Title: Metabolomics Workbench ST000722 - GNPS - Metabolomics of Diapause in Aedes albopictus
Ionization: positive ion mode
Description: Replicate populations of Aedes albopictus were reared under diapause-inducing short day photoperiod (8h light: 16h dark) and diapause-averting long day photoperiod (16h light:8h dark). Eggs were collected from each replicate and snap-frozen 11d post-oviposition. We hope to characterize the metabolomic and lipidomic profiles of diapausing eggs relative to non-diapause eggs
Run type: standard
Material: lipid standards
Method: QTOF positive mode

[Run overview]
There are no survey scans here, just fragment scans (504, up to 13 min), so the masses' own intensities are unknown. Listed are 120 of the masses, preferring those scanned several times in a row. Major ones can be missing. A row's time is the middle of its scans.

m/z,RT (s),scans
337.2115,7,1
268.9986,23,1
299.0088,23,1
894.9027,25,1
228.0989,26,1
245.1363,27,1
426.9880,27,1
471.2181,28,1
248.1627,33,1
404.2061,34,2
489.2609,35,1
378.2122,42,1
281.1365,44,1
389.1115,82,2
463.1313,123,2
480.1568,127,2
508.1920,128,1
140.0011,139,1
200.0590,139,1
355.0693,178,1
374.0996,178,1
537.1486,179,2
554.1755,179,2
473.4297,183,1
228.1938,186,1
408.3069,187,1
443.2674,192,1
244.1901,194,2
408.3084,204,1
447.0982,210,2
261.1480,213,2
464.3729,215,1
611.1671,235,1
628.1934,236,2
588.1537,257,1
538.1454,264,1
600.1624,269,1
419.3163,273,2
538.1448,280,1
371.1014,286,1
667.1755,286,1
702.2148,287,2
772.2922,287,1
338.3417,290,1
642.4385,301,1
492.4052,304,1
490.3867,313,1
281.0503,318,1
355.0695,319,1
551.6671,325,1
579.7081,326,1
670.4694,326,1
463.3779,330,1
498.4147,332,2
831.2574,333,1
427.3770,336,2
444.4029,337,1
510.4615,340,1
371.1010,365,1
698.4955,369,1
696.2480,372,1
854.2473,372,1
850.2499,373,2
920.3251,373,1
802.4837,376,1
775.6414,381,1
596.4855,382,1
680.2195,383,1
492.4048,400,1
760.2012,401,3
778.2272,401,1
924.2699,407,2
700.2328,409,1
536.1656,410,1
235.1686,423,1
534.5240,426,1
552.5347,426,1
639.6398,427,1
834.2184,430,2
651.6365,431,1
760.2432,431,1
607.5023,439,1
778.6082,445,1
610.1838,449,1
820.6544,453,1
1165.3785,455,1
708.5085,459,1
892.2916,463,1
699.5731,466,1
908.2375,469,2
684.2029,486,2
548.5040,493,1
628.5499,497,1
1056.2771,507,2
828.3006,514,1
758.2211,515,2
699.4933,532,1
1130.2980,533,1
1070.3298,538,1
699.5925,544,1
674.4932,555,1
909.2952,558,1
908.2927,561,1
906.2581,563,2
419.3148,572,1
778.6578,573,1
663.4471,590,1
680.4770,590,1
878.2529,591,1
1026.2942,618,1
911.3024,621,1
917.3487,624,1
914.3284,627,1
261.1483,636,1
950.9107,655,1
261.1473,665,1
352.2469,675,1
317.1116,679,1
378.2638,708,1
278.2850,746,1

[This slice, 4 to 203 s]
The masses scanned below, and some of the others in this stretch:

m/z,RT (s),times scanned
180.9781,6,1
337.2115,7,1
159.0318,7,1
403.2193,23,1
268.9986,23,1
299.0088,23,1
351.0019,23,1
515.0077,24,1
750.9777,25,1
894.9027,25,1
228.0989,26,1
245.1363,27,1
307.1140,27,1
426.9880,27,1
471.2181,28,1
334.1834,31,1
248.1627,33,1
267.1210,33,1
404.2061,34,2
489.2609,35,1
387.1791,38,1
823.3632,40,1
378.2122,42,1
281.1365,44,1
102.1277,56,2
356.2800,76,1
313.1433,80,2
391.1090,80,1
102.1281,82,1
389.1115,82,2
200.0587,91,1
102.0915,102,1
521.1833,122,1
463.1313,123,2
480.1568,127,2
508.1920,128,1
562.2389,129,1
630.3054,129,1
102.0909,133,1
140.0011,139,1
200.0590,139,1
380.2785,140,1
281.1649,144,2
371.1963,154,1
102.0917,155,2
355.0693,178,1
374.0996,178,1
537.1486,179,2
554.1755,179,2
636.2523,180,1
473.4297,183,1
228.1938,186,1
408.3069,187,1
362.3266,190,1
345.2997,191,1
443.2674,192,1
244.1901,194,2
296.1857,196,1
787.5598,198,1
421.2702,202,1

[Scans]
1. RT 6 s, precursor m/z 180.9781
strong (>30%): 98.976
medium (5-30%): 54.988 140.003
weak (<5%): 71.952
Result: Reads as inorganic or metal-containing ion. (p = 0.80)

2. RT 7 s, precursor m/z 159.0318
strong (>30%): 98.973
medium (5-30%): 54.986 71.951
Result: Reads as inorganic or metal-containing ion. (p = 0.80)

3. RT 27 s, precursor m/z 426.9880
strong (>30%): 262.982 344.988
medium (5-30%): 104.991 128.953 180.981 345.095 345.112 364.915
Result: Reads as inorganic or metal-containing ion. (p = 0.80)

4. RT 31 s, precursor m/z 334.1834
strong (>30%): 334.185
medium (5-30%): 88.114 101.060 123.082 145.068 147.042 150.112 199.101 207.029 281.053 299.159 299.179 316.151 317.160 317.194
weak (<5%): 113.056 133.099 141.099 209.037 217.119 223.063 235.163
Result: By mass alone: 150.112 C6H16NO3+, 101.060 C5H9O2+. No confident formula. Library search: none.

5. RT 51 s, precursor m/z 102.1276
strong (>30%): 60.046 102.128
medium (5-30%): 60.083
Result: Ion formula probably C6H16N+.

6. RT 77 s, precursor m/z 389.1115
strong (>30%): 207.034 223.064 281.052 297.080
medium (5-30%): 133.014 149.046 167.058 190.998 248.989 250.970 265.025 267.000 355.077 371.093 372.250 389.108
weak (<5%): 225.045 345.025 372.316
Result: Reads as siloxane background ion. (p = 0.95)

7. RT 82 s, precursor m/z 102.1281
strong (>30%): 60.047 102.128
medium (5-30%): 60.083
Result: Ion formula probably C6H16N+.

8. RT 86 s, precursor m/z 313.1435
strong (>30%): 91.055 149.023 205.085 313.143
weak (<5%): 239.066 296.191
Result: [M+H]+ of C19H20O4; probably Benzyl butyl phthalate, CCCCOC(=O)c1ccccc1C(=O)OCc1ccccc1 or a near isomer. (p = 0.81). Class: Benzene and substituted derivatives.
Fragment ions:
  313.143 C19H21O4+ (precursor)
  205.085 C12H13O3+
  149.023 C8H5O3+
  91.055 C7H7+
Candidates for C19H20O4 [M+H]+, with the chance of each:
  45% Benzyl butyl phthalate, CCCCOC(=O)c1ccccc1C(=O)OCc1ccccc1
  55% not listed

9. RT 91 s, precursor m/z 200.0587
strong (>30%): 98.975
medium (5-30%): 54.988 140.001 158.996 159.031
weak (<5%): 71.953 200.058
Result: Likely calcium adduct ion: CaC7H14NO3+. (p = 0.58)

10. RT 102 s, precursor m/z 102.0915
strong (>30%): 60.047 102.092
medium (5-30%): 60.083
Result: Ion formula probably C5H12NO+.

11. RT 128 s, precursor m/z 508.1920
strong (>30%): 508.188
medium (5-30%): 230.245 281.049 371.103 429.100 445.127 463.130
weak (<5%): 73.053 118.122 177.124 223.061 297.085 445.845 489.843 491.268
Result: Formula only (level 4): C25H23F2N7O3, [M+H]+.
Fragment ions:
  508.188 C25H24F2N7O3+ (precursor)
  463.130 C23H17F2N6O3+ (C2H7N lost)
  371.103 C20H13N5O3+•
  297.085 C17H11F2N2O+
  281.049 C11H7F2N4O3+
  223.061 C12H7N4O+
  177.124 C7H17N2O3+
  118.122 C6H16NO+

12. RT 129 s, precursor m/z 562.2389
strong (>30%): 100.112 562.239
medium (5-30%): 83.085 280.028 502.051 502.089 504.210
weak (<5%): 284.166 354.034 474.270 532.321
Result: By mass alone: 100.112 C6H14N+, 83.085 C6H11+. No confident formula. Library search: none.

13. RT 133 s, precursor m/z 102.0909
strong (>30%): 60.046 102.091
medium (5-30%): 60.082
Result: Ion formula probably C5H12NO+.

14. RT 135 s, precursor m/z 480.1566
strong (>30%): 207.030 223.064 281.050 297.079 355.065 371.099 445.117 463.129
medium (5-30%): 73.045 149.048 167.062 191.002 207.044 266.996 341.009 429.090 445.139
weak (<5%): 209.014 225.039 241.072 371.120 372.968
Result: Reads as siloxane background ion. (p = 0.95)

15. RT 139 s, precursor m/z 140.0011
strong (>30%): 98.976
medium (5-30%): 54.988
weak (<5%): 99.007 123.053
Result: Reads as inorganic or metal-containing ion. (p = 0.80)

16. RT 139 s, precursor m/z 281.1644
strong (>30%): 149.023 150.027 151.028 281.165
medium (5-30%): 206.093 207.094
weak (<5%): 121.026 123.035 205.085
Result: Ion formula probably C16H23O4+. What was isolated is the M+2 isotope of that ion.

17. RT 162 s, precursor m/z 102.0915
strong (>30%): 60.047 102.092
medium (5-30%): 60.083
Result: Ion formula probably C5H12NO+.

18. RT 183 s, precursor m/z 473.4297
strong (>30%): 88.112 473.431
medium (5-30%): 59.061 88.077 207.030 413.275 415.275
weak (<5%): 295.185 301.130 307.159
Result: By mass alone: 88.112 C5H14N+, 59.061 C2H7N2+. Formula candidates: C27H57N2O4+ 0.17. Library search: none.

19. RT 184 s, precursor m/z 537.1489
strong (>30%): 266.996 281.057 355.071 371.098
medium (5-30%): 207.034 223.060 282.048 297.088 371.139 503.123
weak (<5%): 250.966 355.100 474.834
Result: Reads as siloxane background ion. (p = 0.95)

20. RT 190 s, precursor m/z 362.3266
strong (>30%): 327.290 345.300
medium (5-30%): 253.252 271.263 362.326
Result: Probably MG 17:0, C20H40O4, as [M+NH4]+. (p = 0.83).
Fragment ions:
  362.326 C20H44NO4+ (precursor)
  345.300 C20H41O4+ (NH3 lost)
  327.290 C20H39O3+ (H2O + NH3 lost)
  271.263 C17H35O2+ (C3H9NO2 lost)
  253.252 C17H33O+

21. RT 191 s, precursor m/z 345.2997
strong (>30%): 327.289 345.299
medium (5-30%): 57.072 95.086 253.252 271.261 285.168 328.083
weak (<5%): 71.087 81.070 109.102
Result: Comes out with scan 20, and together they fit one molecule, C20H40O4, as [M+NH4]+ there and [M+H]+ here. A weak lead: MG 17:0, C20H40O4, [M+H]+. (p = 0.62).
Fragment ions:
  345.299 C20H41O4+ (precursor)
  327.289 C20H39O3+ (H2O lost)
  253.252 C17H33O+ (C3H8O3 lost)
  95.086 C7H11+

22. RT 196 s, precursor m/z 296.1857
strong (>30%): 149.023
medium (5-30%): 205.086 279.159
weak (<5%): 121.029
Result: [M+NH4]+ of C16H22O4; probably Dibutyl phthalate, CCCCOC(=O)c1ccccc1C(=O)OCCCC or a near isomer. (p = 0.90). Class: Benzene and substituted derivatives.
Fragment ions:
  279.159 C16H23O4+ (NH3 lost)
  149.023 C8H5O3+
Candidates for C16H22O4 [M+NH4]+, with the chance of each:
  45% Dibutyl phthalate, CCCCOC(=O)c1ccccc1C(=O)OCCCC
  3% Diisobutyl phthalate, CC(C)COC(=O)c1ccccc1C(=O)OCC(C)C
  52% not listed

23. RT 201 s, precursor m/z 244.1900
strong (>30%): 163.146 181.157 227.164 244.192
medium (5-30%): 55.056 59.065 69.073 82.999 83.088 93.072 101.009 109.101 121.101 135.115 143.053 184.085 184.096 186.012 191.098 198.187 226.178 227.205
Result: Ion formula C13H26NO3+; adduct and structure open. This scan alone may not settle the call.

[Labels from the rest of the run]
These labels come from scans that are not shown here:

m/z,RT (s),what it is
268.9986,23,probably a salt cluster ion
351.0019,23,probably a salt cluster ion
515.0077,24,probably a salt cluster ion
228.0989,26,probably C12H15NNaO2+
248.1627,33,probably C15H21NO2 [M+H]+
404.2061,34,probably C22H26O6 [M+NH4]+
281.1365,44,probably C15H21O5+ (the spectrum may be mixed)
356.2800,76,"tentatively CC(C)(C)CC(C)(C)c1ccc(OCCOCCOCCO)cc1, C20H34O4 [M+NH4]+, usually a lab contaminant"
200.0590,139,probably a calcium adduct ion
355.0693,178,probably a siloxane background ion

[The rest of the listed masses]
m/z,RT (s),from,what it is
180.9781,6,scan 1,probably an inorganic or metal-containing ion
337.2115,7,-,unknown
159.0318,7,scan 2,probably an inorganic or metal-containing ion
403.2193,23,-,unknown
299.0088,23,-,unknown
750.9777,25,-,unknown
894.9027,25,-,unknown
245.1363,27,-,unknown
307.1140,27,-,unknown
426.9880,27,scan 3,probably an inorganic or metal-containing ion
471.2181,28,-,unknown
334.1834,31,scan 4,unknown
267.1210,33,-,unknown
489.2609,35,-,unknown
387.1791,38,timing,probably [M+H]+ of the molecule that gives 404.2061 (C22H26O6)
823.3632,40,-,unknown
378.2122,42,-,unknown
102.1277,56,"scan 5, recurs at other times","tentatively C6H16N+ (perhaps background, or a peak's tail)"
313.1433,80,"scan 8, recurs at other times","likely Benzyl butyl phthalate or an isomer, C19H20O4 [M+H]+, usually a lab contaminant (perhaps background, or a peak's tail)"
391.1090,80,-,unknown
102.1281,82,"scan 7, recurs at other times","tentatively C6H16N+ (perhaps background, or a peak's tail)"
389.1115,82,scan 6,probably a siloxane background ion
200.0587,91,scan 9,probably a calcium adduct ion
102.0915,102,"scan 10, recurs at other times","tentatively C5H12NO+ (perhaps background, or a peak's tail)"
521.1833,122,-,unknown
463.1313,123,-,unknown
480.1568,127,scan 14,probably a siloxane background ion
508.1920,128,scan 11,probably C25H23F2N7O3 [M+H]+
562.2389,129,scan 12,unknown
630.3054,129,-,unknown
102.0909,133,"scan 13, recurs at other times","tentatively C5H12NO+ (perhaps background, or a peak's tail)"
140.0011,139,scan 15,probably an inorganic or metal-containing ion
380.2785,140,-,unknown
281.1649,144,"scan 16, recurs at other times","perhaps an isotope peak of C16H23O4+ (perhaps background, or a peak's tail)"
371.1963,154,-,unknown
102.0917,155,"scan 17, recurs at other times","tentatively C5H12NO+ (perhaps background, or a peak's tail)"
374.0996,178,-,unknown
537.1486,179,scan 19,probably a siloxane background ion
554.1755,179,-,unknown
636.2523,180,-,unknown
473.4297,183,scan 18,unknown
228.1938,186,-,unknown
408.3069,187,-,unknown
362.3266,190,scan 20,"likely MG 17:0, C20H40O4 [M+NH4]+"
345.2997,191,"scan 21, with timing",probably [M+H]+ of the molecule that gives 362.3266 (likely MG 17:0)
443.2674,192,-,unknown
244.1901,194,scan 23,probably C13H26NO3+
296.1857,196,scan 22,"likely Dibutyl phthalate or an isomer, C16H22O4 [M+NH4]+, usually a lab contaminant"
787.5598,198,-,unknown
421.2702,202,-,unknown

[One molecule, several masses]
- At 34 s, 2 masses probably come from one molecule, C22H26O6: 404.2061 [M+NH4]+ and 387.1791 [M+H]+.
- At 190 s, 2 masses probably come from one molecule, likely MG 17:0 (C20H40O4): 362.3266 [M+NH4]+ and 345.2997 [M+H]+.